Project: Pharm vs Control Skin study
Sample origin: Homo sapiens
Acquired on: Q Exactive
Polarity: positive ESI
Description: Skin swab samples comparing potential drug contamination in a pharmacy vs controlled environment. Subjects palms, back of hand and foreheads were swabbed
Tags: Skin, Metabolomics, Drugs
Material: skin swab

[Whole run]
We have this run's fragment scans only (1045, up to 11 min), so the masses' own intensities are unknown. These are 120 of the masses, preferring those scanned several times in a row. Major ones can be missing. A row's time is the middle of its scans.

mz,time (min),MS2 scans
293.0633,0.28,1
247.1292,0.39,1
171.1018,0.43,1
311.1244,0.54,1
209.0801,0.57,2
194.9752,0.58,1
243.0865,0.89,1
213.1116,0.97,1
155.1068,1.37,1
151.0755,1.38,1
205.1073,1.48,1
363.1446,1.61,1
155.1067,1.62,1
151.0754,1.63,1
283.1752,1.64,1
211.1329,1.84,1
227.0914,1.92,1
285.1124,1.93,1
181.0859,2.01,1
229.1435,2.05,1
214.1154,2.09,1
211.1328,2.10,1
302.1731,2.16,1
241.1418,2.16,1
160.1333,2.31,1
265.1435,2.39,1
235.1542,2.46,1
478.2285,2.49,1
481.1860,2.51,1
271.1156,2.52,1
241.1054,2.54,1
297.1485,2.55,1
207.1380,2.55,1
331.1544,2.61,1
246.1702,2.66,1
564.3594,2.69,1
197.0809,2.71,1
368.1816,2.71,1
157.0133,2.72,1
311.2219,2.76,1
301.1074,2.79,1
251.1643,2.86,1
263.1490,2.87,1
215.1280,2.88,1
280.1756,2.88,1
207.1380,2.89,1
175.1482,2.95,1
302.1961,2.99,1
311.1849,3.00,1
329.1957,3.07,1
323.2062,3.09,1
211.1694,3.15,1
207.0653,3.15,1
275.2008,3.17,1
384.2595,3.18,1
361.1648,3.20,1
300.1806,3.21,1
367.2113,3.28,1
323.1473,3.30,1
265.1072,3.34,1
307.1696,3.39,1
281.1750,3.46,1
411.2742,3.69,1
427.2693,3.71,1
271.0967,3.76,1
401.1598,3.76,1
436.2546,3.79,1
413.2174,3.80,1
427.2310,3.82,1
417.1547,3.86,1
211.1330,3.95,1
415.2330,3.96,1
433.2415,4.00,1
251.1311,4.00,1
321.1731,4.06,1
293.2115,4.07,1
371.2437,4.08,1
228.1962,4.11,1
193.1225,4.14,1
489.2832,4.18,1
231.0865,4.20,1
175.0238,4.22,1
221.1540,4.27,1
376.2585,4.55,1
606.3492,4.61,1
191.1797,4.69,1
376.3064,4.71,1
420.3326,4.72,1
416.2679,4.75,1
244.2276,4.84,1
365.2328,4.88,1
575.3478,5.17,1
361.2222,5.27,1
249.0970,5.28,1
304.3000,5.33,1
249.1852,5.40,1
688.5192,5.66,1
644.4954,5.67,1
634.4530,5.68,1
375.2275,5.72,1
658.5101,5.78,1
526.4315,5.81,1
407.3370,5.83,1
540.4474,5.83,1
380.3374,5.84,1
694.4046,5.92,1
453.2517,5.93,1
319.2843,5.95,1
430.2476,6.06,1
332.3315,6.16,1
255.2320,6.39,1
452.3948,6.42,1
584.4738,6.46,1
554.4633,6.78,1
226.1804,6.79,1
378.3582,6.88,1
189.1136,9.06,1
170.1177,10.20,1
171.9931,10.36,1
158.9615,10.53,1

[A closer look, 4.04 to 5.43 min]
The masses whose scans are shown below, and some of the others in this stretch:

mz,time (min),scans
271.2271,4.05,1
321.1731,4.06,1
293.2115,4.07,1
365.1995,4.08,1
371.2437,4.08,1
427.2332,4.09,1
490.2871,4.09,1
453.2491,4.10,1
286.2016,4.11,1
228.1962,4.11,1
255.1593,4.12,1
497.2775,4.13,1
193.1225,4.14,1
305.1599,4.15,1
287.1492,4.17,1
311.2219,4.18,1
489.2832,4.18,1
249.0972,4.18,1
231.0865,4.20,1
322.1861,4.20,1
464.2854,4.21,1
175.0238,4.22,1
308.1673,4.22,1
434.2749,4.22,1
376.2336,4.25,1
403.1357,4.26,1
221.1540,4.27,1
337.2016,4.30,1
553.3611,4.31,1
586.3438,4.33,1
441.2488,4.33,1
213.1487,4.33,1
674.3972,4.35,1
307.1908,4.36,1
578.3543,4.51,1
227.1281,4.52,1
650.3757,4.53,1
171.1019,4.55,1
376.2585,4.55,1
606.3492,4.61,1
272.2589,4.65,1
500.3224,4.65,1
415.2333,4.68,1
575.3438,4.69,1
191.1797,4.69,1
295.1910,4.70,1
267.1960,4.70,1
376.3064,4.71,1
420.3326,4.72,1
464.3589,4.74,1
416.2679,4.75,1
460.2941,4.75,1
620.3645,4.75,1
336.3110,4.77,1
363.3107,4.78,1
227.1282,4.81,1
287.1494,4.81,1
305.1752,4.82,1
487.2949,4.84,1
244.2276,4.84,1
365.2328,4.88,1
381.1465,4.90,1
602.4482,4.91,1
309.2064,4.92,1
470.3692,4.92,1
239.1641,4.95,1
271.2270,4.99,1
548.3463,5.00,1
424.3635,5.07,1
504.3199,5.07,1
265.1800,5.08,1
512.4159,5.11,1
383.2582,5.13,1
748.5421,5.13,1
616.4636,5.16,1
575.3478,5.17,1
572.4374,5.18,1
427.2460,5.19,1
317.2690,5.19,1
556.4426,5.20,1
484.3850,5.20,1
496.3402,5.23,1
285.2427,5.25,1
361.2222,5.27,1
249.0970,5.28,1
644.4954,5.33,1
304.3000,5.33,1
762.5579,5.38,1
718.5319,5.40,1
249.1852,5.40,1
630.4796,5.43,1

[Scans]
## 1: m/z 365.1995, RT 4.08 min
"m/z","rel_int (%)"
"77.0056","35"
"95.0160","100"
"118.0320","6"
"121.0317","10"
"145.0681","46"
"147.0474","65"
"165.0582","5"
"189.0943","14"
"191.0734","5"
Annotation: Candidate ion formulas, none certain: C17H33O6S+, score 0.56. If right, neutral C17H32O6S, [M+H]+. If C17H33O6S+: assigned ions: 191.0734 C8H15O3S+, 189.0943 C9H17O2S+, 165.0582 C6H13O3S+, 147.0474 C6H11O2S+, 145.0681 C7H13OS+, 121.0317 C4H9O2S+, 95.0160 C2H7O2S+, 77.0056 C2H5OS+.

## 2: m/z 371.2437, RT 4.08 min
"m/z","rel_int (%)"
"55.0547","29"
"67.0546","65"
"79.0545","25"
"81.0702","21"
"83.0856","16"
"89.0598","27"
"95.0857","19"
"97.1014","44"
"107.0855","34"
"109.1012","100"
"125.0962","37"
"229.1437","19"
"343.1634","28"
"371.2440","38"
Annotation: C20H35O6+; most likely C20H34O6 as [M+H]+. No structure assigned. (p = 0.77).
Peak formulas, by exact mass:
- 371.2440 = precursor
- 229.1437 = C12H21O4+
- 125.0962 = C8H13O+
- 109.1012 = C8H13+
- 107.0855 = C8H11+
- 97.1014 = C7H13+
- 95.0857 = C7H11+
- 89.0598 = C4H9O2+
- 83.0856 = C6H11+
- 81.0702 = C6H9+
- 79.0545 = C6H7+
- 67.0546 = C5H7+
- 55.0547 = C4H7+

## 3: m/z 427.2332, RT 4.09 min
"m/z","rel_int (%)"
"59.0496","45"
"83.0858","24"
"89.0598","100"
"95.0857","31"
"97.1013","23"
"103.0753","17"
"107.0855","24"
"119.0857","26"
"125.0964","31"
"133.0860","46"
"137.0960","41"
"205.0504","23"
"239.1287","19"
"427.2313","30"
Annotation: Candidate ion formulas, none certain: C22H35O8+, score 0.85. If C22H35O8+: assigned ions: 239.1287 C13H19O4+, 205.0504 C11H9O4+, 137.0960 C9H13O+, 133.0860 C6H13O3+, 125.0964 C8H13O+, 119.0857 C9H11+, 107.0855 C8H11+, 103.0753 C5H11O2+, 97.1013 C7H13+, 95.0857 C7H11+, 89.0598 C4H9O2+, 83.0858 C6H11+, 59.0496 C3H7O+.

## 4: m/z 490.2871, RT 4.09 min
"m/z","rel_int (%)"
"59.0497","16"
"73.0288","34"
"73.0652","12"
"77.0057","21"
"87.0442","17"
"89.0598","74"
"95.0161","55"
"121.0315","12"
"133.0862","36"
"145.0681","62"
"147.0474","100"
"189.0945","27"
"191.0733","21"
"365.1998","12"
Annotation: By mass alone: 133.0862 C6H13O3+, 89.0598 C4H9O2+, 87.0442 C4H7O2+, 73.0652 C4H9O+, 73.0288 C3H5O2+. Possible markers: 133.0862 (polyethylene glycol unit), 89.0598 (polyethylene glycol unit).

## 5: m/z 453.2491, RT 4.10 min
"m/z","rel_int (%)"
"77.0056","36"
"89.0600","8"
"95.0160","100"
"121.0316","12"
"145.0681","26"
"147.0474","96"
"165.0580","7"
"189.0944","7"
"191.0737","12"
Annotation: Composition C24H37O8+; not identified further. This scan alone may not settle the call. Much of the strong signal is not assigned to this ion.

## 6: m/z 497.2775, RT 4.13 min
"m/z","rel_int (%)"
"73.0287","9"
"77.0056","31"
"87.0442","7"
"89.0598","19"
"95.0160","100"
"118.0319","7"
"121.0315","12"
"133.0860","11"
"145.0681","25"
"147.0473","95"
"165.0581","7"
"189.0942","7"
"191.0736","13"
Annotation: By mass alone: 133.0860 C6H13O3+, 89.0598 C4H9O2+, 87.0442 C4H7O2+, 73.0287 C3H5O2+. Possible markers: 89.0598 (polyethylene glycol unit).

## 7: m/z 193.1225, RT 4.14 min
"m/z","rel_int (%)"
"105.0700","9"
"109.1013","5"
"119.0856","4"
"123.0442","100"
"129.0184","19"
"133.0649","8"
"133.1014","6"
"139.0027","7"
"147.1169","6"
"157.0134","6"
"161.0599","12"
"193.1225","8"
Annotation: C12H17O2+; most likely C12H16O2 as [M+H]+. No structure assigned. (p = 0.72).
Peak formulas, by exact mass:
- 193.1225 = precursor
- 147.1169 = C11H15+ (loss of CH2O2)
- 133.1014 = C10H13+ (loss of C2H4O2)
- 133.0649 = C9H9O+ (loss of C3H8O)
- 123.0442 = C7H7O2+ (loss of C5H10)
- 119.0856 = C9H11+ (loss of C3H6O2)
- 109.1013 = C8H13+ (loss of C4H4O2)
- 105.0700 = C8H9+ (loss of C4H8O2)

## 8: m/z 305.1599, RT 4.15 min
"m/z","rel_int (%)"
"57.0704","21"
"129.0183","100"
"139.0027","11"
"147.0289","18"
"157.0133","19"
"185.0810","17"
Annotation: [M+H]+ of C14H24O7; a weak lead is 5-butoxy-3-butoxycarbonyl-3-hydroxy-5-oxopentanoic acid, CCCCOC(=O)CC(O)(CC(=O)O)C(=O)OCCCC or something close to it. (p = 0.52). Class: Carboxylic acids and derivatives.
Ranked candidates for C14H24O7 [M+H]+:
- 5-butoxy-3-butoxycarbonyl-3-hydroxy-5-oxopentanoic acid, CCCCOC(=O)CC(O)(CC(=O)O)C(=O)OCCCC 21%
- 1,3-Dibutyl citrate, CCCCOC(=O)CC(O)(CC(=O)OCCCC)C(=O)O 21%
- CCCCOC(=O)CC(O)(CC(=O)OCC)C(=O)OCC 3%
- not listed 55%
Peak formulas, by exact mass:
- 185.0810 = C9H13O4+
- 157.0133 = C6H5O5+
- 147.0289 = C5H7O5+
- 129.0183 = C5H5O4+
- 57.0704 = C4H9+

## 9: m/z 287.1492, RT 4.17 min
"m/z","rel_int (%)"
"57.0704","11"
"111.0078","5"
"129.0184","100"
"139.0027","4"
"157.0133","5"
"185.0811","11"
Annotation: C14H23O6+; most likely C14H22O6 as [M+H]+. No structure assigned. (p = 0.86).
Peak formulas, by exact mass:
- 185.0811 = C9H13O4+
- 157.0133 = C6H5O5+
- 129.0184 = C5H5O4+
- 111.0078 = C5H3O3+
- 57.0704 = C4H9+

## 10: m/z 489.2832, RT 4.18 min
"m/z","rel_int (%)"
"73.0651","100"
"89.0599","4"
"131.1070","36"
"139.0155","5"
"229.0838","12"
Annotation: By mass alone: 131.1070 C7H15O2+, 73.0651 C4H9O+. Candidate ion formulas, none certain: C21H46O10P+, score 0.19.

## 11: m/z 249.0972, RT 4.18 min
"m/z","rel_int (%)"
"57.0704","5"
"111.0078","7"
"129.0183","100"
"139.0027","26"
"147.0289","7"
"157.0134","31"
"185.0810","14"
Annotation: [M+H]+ of C10H16O7; a weak lead is 2-(2-butoxy-2-oxoethyl)-2-hydroxybutanedioic acid, CCCCOC(=O)CC(O)(CC(=O)O)C(=O)O or something close to it. (p = 0.51). Class: Carboxylic acids and derivatives.
Ranked candidates for C10H16O7 [M+H]+:
- 2-(2-butoxy-2-oxoethyl)-2-hydroxybutanedioic acid, CCCCOC(=O)CC(O)(CC(=O)O)C(=O)O 28%
- not listed 72%
Peak formulas, by exact mass:
- 185.0810 = C9H13O4+ (loss of CH2O2 + H2O)
- 147.0289 = C5H7O5+
- 129.0183 = C5H5O4+
- 111.0078 = C5H3O3+
- 57.0704 = C4H9+

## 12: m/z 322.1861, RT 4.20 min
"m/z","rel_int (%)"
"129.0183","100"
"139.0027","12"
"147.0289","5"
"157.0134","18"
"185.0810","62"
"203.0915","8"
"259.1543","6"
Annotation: Comes out with scan 8, and the two masses fit one molecule, C14H24O7, as [M+H]+ there and [M+NH4]+ here. Without that clue: [M+NH4]+ of C14H24O7; a weak lead is 1,3-Dibutyl citrate, CCCCOC(=O)CC(O)(CC(=O)OCCCC)C(=O)O or something close to it. (p = 0.51). Class: Carboxylic acids and derivatives.
Ranked candidates for C14H24O7 [M+NH4]+:
- 1,3-Dibutyl citrate, CCCCOC(=O)CC(O)(CC(=O)OCCCC)C(=O)O 28%
- 5-butoxy-3-butoxycarbonyl-3-hydroxy-5-oxopentanoic acid, CCCCOC(=O)CC(O)(CC(=O)O)C(=O)OCCCC 9%
- not listed 63%
Peak formulas, by exact mass:
- 259.1543 = C13H23O5+ (loss of CH5NO2)
- 203.0915 = C9H15O5+
- 157.0134 = C6H5O5+
- 147.0289 = C5H7O5+
- 129.0183 = C5H5O4+

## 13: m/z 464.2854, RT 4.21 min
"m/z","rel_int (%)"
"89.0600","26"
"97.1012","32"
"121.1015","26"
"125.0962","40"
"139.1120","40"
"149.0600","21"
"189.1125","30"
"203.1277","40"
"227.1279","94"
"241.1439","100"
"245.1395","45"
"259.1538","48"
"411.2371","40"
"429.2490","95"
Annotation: Tentative composition C22H42NO9+.
Peak formulas, by exact mass:
- 429.2490 = C22H37O8+ (loss of H2O + NH3)
- 411.2371 = C22H35O7+ (loss of 2 H2O + NH3)
- 259.1538 = C13H23O5+
- 245.1395 = C12H21O5+
- 241.1439 = C13H21O4+
- 227.1279 = C12H19O4+
- 203.1277 = C10H19O4+
- 189.1125 = C9H17O4+
- 149.0600 = C9H9O2+
- 139.1120 = C9H15O+
- 125.0962 = C8H13O+
- 121.1015 = C9H13+
- 97.1012 = C7H13+
- 89.0600 = C4H9O2+

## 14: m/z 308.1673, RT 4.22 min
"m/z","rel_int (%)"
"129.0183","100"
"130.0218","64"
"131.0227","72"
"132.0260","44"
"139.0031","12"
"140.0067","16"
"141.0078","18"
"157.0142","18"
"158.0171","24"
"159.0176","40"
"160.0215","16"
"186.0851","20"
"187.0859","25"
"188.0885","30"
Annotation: Unknown.

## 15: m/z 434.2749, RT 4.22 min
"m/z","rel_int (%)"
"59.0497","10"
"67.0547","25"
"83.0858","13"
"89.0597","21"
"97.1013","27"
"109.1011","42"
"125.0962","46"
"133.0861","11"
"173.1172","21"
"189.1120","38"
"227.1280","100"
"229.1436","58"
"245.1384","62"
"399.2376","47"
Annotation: C21H40NO8+; most likely C21H36O8 as [M+NH4]+. No structure assigned. (p = 0.96).
Peak formulas, by exact mass:
- 399.2376 = C21H35O7+ (loss of H2O + NH3)
- 245.1384 = C12H21O5+
- 229.1436 = C12H21O4+
- 227.1280 = C12H19O4+
- 189.1120 = C9H17O4+
- 173.1172 = C9H17O3+
- 133.0861 = C6H13O3+
- 125.0962 = C8H13O+
- 109.1011 = C8H13+
- 97.1013 = C7H13+
- 89.0597 = C4H9O2+
- 83.0858 = C6H11+
- 67.0547 = C5H7+
- 59.0497 = C3H7O+

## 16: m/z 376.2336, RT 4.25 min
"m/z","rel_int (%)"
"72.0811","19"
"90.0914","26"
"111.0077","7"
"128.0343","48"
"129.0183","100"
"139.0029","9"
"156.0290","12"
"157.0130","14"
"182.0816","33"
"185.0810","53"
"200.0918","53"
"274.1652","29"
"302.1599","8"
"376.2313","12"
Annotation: Tentative composition C18H34NO7+. (p = 0.51).
Peak formulas, by exact mass:
- 376.2313 = precursor
- 302.1599 = C14H24NO6+ (loss of C4H10O)
- 274.1652 = C13H24NO5+
- 200.0918 = C9H14NO4+
- 185.0810 = C9H13O4+
- 182.0816 = C9H12NO3+
- 157.0130 = C6H5O5+
- 156.0290 = C6H6NO4+
- 129.0183 = C5H5O4+
- 128.0343 = C5H6NO3+
- 111.0077 = C5H3O3+
- 90.0914 = C4H12NO+
- 72.0811 = C4H10N+

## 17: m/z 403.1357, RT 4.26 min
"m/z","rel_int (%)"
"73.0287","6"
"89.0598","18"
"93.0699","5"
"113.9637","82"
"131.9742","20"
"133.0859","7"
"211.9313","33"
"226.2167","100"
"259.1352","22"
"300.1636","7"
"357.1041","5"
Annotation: By mass alone: 133.0859 C6H13O3+, 89.0598 C4H9O2+, 73.0287 C3H5O2+. Possible markers: 89.0598 (polyethylene glycol unit).

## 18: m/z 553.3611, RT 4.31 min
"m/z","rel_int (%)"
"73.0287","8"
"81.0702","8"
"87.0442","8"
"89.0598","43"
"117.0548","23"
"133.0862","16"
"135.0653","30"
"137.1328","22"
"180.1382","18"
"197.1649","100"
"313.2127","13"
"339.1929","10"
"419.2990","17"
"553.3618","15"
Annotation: By mass alone: 137.1328 C10H17+, 135.0653 C5H11O4+, 133.0862 C6H13O3+, 117.0548 C5H9O3+, 89.0598 C4H9O2+, 87.0442 C4H7O2+, 81.0702 C6H9+, 73.0287 C3H5O2+. Possible markers: 133.0862 (polyethylene glycol unit), 89.0598 (polyethylene glycol unit). Candidate ion formulas, none certain: C26H54N2O8P+, score 0.33.

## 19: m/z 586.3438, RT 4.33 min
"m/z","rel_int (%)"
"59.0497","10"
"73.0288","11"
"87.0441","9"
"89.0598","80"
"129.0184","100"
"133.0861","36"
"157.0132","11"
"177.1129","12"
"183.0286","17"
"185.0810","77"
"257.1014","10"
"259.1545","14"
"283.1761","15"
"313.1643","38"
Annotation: Tentative composition C26H52NO13+. (p = 0.59).
Peak formulas, by exact mass:
- 313.1643 = C16H25O6+
- 283.1761 = C12H27O7+
- 259.1545 = C13H23O5+
- 257.1014 = C12H17O6+
- 185.0810 = C9H13O4+
- 183.0286 = C8H7O5+
- 177.1129 = C8H17O4+
- 157.0132 = C6H5O5+
- 133.0861 = C6H13O3+
- 129.0184 = C5H5O4+
- 89.0598 = C4H9O2+
- 87.0441 = C4H7O2+
- 73.0288 = C3H5O2+
- 59.0497 = C3H7O+

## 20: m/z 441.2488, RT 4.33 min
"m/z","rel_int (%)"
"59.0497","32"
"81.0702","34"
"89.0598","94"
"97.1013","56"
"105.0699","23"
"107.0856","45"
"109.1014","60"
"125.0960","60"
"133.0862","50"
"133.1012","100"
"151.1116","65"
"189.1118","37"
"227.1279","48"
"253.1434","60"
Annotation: Tentative composition C23H37O8+. This ion alone may not settle the call. (p = 0.87).
Peak formulas, by exact mass:
- 253.1434 = C14H21O4+
- 227.1279 = C12H19O4+
- 189.1118 = C9H17O4+
- 151.1116 = C10H15O+
- 133.1012 = C10H13+
- 133.0862 = C6H13O3+
- 125.0960 = C8H13O+
- 109.1014 = C8H13+
- 107.0856 = C8H11+
- 105.0699 = C8H9+
- 97.1013 = C7H13+
- 89.0598 = C4H9O2+
- 81.0702 = C6H9+
- 59.0497 = C3H7O+

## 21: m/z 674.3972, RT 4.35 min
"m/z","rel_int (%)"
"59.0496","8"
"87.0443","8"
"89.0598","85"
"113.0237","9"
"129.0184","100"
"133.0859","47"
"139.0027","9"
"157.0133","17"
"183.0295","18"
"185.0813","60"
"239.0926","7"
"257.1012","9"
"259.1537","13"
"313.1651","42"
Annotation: By mass alone: 157.0133 C6H5O5+, 133.0859 C6H13O3+, 129.0184 C5H5O4+, 113.0237 C5H5O3+, 89.0598 C4H9O2+, 87.0443 C4H7O2+, 59.0496 C3H7O+. Possible markers: 133.0859 (polyethylene glycol unit), 89.0598 (polyethylene glycol unit).

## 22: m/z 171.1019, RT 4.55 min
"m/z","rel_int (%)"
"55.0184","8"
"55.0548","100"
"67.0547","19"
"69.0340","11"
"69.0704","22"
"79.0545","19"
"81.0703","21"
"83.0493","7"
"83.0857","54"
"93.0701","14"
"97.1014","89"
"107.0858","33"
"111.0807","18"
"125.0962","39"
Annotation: Composition C9H15O3+; not identified further. (p = 1.00).
Peak formulas, by exact mass:
- 125.0962 = C8H13O+ (loss of CH2O2)
- 111.0807 = C7H11O+ (loss of C2H4O2)
- 107.0858 = C8H11+ (loss of CH2O2 + H2O)
- 97.1014 = C7H13+ (loss of C2H2O3)
- 93.0701 = C7H9+ (loss of C2H6O3)
- 83.0857 = C6H11+ (loss of C3H4O3)
- 83.0493 = C5H7O+ (loss of C4H8O2)
- 81.0703 = C6H9+ (loss of C3H6O3)
- 79.0545 = C6H7+ (loss of C3H8O3)
- 69.0704 = C5H9+
- 69.0340 = C4H5O+
- 67.0547 = C5H7+
- 55.0548 = C4H7+
- 55.0184 = C3H3O+

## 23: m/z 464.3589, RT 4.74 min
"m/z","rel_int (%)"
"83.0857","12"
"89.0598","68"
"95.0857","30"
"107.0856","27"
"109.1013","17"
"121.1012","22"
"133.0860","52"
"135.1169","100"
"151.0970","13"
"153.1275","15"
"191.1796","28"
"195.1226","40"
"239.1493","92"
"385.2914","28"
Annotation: Tentative composition C24H50NO7+. This ion alone may not settle the call. (p = 0.72).
Peak formulas, by exact mass:
- 239.1493 = C10H23O6+
- 195.1226 = C8H19O5+
- 191.1796 = C14H23+
- 153.1275 = C10H17O+
- 151.0970 = C6H15O4+
- 135.1169 = C10H15+
- 121.1012 = C9H13+
- 109.1013 = C8H13+
- 107.0856 = C8H11+
- 95.0857 = C7H11+
- 83.0857 = C6H11+

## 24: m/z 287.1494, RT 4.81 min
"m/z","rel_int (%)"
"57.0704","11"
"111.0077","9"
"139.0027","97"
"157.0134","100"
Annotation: C14H23O6+; most likely C14H22O6 as [M+H]+. No structure assigned. (p = 0.73). Class: Carboxylic acids and derivatives.
Peak formulas, by exact mass:
- 157.0134 = C6H5O5+
- 111.0077 = C5H3O3+
- 57.0704 = C4H9+

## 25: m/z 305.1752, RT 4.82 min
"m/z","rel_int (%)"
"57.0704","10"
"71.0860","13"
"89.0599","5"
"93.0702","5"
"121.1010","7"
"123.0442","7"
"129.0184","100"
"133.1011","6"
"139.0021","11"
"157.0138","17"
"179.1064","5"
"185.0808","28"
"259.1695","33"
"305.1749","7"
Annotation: Tentative composition C18H25O4+. This spectrum alone may not be enough to confirm it. (p = 0.68).
Peak formulas, by exact mass:
- 305.1749 = precursor
- 259.1695 = C17H23O2+ (loss of CH2O2)
- 185.0808 = C9H13O4+
- 179.1064 = C11H15O2+
- 133.1011 = C10H13+
- 129.0184 = C5H5O4+
- 123.0442 = C7H7O2+
- 121.1010 = C9H13+
- 93.0702 = C7H9+
- 71.0860 = C5H11+
- 57.0704 = C4H9+

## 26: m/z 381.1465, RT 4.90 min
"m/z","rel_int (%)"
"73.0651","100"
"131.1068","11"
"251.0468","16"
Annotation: By mass alone: 131.1068 C7H15O2+, 73.0651 C4H9O+. Candidate ion formulas, none certain: C19H26O6P+, score 0.39.

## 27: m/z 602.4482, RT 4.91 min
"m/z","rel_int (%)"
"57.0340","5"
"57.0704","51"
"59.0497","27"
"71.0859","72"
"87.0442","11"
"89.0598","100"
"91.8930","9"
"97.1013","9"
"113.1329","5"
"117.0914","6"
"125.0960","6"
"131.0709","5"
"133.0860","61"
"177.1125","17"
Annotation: [M+NH4]+ of C29H60O11; a weak lead is CCCCCCCCCOCCOCCOCCOCCOCCOCCOCCOCCOCCOCCO or something close to it. (p = 0.51).
Ranked candidates for C29H60O11 [M+NH4]+:
- CCCCCCCCCOCCOCCOCCOCCOCCOCCOCCOCCOCCOCCO 38%
- not listed 62%
Peak formulas, by exact mass:
- 177.1125 = C8H17O4+
- 133.0860 = C6H13O3+
- 131.0709 = C6H11O3+
- 125.0960 = C8H13O+
- 117.0914 = C6H13O2+
- 113.1329 = C8H17+
- 97.1013 = C7H13+
- 89.0598 = C4H9O2+
- 87.0442 = C4H7O2+
- 71.0859 = C5H11+
- 59.0497 = C3H7O+
- 57.0704 = C4H9+
- 57.0340 = C3H5O+

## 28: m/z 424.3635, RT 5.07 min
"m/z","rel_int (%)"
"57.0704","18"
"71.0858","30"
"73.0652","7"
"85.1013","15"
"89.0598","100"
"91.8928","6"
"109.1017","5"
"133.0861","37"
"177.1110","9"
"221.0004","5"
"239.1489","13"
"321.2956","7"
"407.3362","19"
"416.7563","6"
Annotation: [M+NH4]+ of C22H46O6; a weak lead is Laureth-5, CCCCCCCCCCCCOCCOCCOCCOCCOCCO or something close to it. (p = 0.67).
Peak formulas, by exact mass:
- 407.3362 = C22H47O6+ (loss of NH3)
- 239.1489 = C10H23O6+
- 109.1017 = C8H13+
- 85.1013 = C6H13+
- 73.0652 = C4H9O+
- 71.0858 = C5H11+
- 57.0704 = C4H9+

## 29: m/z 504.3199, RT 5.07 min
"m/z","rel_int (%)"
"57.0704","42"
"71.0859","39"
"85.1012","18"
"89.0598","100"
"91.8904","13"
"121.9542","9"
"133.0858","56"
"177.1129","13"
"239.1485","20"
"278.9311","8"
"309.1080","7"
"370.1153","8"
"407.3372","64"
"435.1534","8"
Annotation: [M+NH4]+ of C22H46O9S; a weak lead is C12-alkyl-5-ethoxy-sulfate, CCCCCCCCCCCCOCCOCCOCCOCCOCCOS(=O)(=O)O or something close to it. (p = 0.70).
Peak formulas, by exact mass:
- 407.3372 = C22H47O6+ (loss of H3NO3S)
- 239.1485 = C10H23O6+
- 177.1129 = C8H17O4+
- 133.0858 = C6H13O3+
- 89.0598 = C4H9O2+
- 85.1012 = C6H13+
- 71.0859 = C5H11+
- 57.0704 = C4H9+

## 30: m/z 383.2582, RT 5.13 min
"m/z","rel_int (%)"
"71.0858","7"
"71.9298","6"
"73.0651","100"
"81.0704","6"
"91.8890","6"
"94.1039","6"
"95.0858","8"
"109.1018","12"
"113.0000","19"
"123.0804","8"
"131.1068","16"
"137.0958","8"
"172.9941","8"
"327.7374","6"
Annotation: Tentative composition C25H35O3+. (p = 0.70).
Peak formulas, by exact mass:
- 137.0958 = C9H13O+
- 131.1068 = C7H15O2+
- 123.0804 = C8H11O+
- 109.1018 = C8H13+
- 95.0858 = C7H11+
- 81.0704 = C6H9+
- 73.0651 = C4H9O+
- 71.0858 = C5H11+

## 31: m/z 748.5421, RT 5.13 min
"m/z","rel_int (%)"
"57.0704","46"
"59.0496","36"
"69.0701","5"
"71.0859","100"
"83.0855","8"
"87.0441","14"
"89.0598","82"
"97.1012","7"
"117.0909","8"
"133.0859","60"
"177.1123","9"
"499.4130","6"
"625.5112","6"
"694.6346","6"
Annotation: Tentative composition C36H78NO14+. This spectrum alone may not be enough to confirm it. (p = 0.52).
Ranked candidates for C36H74O14 [M+NH4]+:
- CCCCCCCCCCOCCOCCOCCOCCOCCOCCOCCOCCOCCOCCOCCOCCOCCO 27%
- not listed 73%
Peak formulas, by exact mass:
- 177.1123 = C8H17O4+
- 133.0859 = C6H13O3+
- 117.0909 = C6H13O2+
- 97.1012 = C7H13+
- 89.0598 = C4H9O2+
- 87.0441 = C4H7O2+
- 83.0855 = C6H11+
- 71.0859 = C5H11+
- 69.0701 = C5H9+
- 59.0496 = C3H7O+
- 57.0704 = C4H9+

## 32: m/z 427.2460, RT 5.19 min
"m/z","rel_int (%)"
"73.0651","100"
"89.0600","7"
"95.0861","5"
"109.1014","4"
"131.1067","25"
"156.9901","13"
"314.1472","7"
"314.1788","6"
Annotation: Candidate ion formulas, none certain: C19H40O8P+, score 0.65; C24H36NaO5+, score 0.16. If right, neutral C19H39O8P, [M+H]+. If C19H40O8P+: assigned ions: 156.9901 C2H6O6P+, 131.1067 C7H15O2+, 109.1014 C8H13+, 95.0861 C7H11+, 89.0600 C4H9O2+, 73.0651 C4H9O+.

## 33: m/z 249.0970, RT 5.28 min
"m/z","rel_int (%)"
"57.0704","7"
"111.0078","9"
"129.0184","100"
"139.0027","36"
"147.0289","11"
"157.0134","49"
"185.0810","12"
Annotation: [M+H]+ of C10H16O7; a weak lead is 2-(2-butoxy-2-oxoethyl)-2-hydroxybutanedioic acid, CCCCOC(=O)CC(O)(CC(=O)O)C(=O)O or something close to it. (p = 0.51).
Ranked candidates for C10H16O7 [M+H]+:
- 2-(2-butoxy-2-oxoethyl)-2-hydroxybutanedioic acid, CCCCOC(=O)CC(O)(CC(=O)O)C(=O)O 28%
- not listed 72%
Peak formulas, by exact mass:
- 185.0810 = C9H13O4+ (loss of CH2O2 + H2O)
- 147.0289 = C5H7O5+
- 129.0184 = C5H5O4+
- 111.0078 = C5H3O3+
- 57.0704 = C4H9+

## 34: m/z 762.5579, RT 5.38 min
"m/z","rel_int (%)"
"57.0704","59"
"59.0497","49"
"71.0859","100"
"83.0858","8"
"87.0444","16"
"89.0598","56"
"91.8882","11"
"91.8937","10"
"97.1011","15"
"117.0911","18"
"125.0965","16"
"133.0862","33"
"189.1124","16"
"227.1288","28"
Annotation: C37H80NO14+; most likely C37H76O14 as [M+NH4]+. No structure assigned. (p = 0.88).
Ranked candidates for C37H76O14 [M+NH4]+:
- CCCCCCCCOCC(C)OCC(C)OCC(C)OCCOCCOCCOCCOCCOCCOCCOCCOCCOCCO (in silico) 19%
- CCCCCCCCCCCOCCOCCOCCOCCOCCOCCOCCOCCOCCOCCOCCOCCOCCO 8%
- not listed 73%
Peak formulas, by exact mass:
- 227.1288 = C12H19O4+
- 189.1124 = C9H17O4+
- 133.0862 = C6H13O3+
- 125.0965 = C8H13O+
- 117.0911 = C6H13O2+
- 97.1011 = C7H13+
- 89.0598 = C4H9O2+
- 87.0444 = C4H7O2+
- 83.0858 = C6H11+
- 71.0859 = C5H11+
- 59.0497 = C3H7O+
- 57.0704 = C4H9+

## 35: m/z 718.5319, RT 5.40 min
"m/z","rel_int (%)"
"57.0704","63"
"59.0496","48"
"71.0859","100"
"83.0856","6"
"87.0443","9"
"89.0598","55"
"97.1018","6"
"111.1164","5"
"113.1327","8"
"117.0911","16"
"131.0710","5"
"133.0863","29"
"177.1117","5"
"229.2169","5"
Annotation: Tentative composition C35H76NO13+. (p = 0.56).
Ranked candidates for C35H72O13 [M+NH4]+:
- CCCCCCCCOCC(C)OCC(C)OCC(C)OCCOCCOCCOCCOCCOCCOCCOCCOCCO (in silico) 21%
- not listed 79%
Peak formulas, by exact mass:
- 229.2169 = C14H29O2+
- 177.1117 = C8H17O4+
- 133.0863 = C6H13O3+
- 131.0710 = C6H11O3+
- 117.0911 = C6H13O2+
- 113.1327 = C8H17+
- 111.1164 = C8H15+
- 97.1018 = C7H13+
- 89.0598 = C4H9O2+
- 87.0443 = C4H7O2+
- 83.0856 = C6H11+
- 71.0859 = C5H11+
- 59.0496 = C3H7O+
- 57.0704 = C4H9+

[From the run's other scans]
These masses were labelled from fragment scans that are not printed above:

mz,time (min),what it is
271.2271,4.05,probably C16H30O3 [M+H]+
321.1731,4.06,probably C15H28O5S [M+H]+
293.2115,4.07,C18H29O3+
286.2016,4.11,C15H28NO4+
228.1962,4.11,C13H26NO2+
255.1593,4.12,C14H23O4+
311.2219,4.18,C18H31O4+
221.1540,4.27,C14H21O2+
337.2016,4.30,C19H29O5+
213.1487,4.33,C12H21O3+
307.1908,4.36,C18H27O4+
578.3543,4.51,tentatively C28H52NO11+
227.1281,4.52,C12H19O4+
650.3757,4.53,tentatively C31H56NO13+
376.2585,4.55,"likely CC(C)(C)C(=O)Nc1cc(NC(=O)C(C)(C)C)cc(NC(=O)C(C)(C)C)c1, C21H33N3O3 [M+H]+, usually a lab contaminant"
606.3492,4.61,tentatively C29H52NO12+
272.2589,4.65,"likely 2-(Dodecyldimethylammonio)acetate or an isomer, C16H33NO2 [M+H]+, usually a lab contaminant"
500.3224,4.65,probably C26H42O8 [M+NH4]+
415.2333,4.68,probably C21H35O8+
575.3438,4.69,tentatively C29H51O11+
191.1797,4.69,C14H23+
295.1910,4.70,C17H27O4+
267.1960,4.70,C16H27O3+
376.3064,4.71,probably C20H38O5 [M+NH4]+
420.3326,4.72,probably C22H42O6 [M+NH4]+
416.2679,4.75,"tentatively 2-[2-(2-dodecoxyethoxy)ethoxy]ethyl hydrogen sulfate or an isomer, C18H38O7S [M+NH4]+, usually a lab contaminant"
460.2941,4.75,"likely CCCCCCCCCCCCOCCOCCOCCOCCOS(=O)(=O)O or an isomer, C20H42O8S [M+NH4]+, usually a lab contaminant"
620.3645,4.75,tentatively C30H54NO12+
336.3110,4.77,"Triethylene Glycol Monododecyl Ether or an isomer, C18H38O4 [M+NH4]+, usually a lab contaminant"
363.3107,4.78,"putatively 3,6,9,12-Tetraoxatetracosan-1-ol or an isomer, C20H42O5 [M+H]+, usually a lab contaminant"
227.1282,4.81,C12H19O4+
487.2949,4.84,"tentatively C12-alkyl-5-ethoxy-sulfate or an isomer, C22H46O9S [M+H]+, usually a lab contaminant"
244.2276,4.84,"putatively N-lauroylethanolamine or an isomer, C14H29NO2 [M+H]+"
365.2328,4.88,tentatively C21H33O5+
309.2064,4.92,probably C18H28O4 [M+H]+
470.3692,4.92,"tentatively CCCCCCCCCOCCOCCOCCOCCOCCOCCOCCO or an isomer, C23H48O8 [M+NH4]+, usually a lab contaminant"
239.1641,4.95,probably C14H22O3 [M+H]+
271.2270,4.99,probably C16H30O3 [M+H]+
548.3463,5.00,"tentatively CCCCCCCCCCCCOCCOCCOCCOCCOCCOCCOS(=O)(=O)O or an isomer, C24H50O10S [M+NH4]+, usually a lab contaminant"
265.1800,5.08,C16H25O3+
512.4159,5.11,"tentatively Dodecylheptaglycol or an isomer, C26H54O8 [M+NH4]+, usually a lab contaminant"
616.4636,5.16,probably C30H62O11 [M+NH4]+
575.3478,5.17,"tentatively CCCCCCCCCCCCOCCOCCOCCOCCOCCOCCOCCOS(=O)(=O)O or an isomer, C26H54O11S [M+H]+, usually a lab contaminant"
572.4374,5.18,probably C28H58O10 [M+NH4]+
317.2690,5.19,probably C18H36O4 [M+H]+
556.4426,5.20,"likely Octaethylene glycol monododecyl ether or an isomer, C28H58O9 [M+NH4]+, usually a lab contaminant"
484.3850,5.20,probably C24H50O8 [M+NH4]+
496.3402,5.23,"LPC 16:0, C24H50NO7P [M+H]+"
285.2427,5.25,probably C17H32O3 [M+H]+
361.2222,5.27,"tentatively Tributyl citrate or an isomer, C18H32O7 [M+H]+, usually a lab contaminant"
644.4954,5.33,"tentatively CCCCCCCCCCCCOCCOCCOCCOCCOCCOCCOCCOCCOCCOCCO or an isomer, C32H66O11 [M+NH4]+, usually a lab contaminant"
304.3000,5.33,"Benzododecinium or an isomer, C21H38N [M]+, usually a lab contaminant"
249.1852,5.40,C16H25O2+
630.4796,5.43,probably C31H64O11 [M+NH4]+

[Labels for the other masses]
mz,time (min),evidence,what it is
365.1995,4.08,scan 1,unknown
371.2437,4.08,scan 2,probably C20H34O6 [M+H]+
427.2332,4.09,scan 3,unknown
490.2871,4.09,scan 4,unknown
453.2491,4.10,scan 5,probably C24H37O8+ (the spectrum may be mixed)
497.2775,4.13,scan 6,unknown
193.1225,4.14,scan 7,probably C12H16O2 [M+H]+
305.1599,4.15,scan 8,"tentatively 5-butoxy-3-butoxycarbonyl-3-hydroxy-5-oxopentanoic acid or an isomer, C14H24O7 [M+H]+"
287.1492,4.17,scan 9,probably C14H22O6 [M+H]+
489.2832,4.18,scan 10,unknown
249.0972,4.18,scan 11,"tentatively 2-(2-butoxy-2-oxoethyl)-2-hydroxybutanedioic acid or an isomer, C10H16O7 [M+H]+"
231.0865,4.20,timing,probably [M+H-H2O]+ of the molecule that gives 249.0972 (C10H16O7)
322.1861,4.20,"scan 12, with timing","tentatively 1,3-Dibutyl citrate or an isomer, C14H24O7 [M+NH4]+, usually a lab contaminant, though it may just be [M+NH4]+ of the molecule that gives 305.1599 (C14H24O7)"
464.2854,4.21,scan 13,tentatively C22H42NO9+
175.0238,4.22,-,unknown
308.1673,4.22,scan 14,unknown
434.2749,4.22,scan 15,probably C21H36O8 [M+NH4]+
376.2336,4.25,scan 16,tentatively C18H34NO7+
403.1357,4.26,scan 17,unknown
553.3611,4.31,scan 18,unknown
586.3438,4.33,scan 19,tentatively C26H52NO13+
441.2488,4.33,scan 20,tentatively C23H37O8+
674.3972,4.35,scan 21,unknown
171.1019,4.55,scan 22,C9H15O3+
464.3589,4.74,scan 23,tentatively C24H50NO7+
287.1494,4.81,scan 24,probably C14H22O6 [M+H]+
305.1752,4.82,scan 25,tentatively C18H25O4+
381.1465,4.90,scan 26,unknown
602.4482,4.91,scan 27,"tentatively CCCCCCCCCOCCOCCOCCOCCOCCOCCOCCOCCOCCOCCO or an isomer, C29H60O11 [M+NH4]+, usually a lab contaminant"
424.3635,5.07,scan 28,"tentatively Laureth-5 or an isomer, C22H46O6 [M+NH4]+, usually a lab contaminant"
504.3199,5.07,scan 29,"tentatively C12-alkyl-5-ethoxy-sulfate or an isomer, C22H46O9S [M+NH4]+, usually a lab contaminant"
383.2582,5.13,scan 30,tentatively C25H35O3+
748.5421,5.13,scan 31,tentatively C36H78NO14+
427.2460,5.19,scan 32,unknown
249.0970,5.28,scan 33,"tentatively 2-(2-butoxy-2-oxoethyl)-2-hydroxybutanedioic acid or an isomer, C10H16O7 [M+H]+"
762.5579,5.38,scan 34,probably C37H76O14 [M+NH4]+
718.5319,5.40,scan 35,tentatively C35H76NO13+

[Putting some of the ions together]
- At 4.18 min, 2 masses probably come from one molecule, tentatively 2-(2-butoxy-2-oxoethyl)-2-hydroxybutanedioic acid or an isomer (C10H16O7): 249.0972 [M+H]+ and 231.0865 [M+H-H2O]+.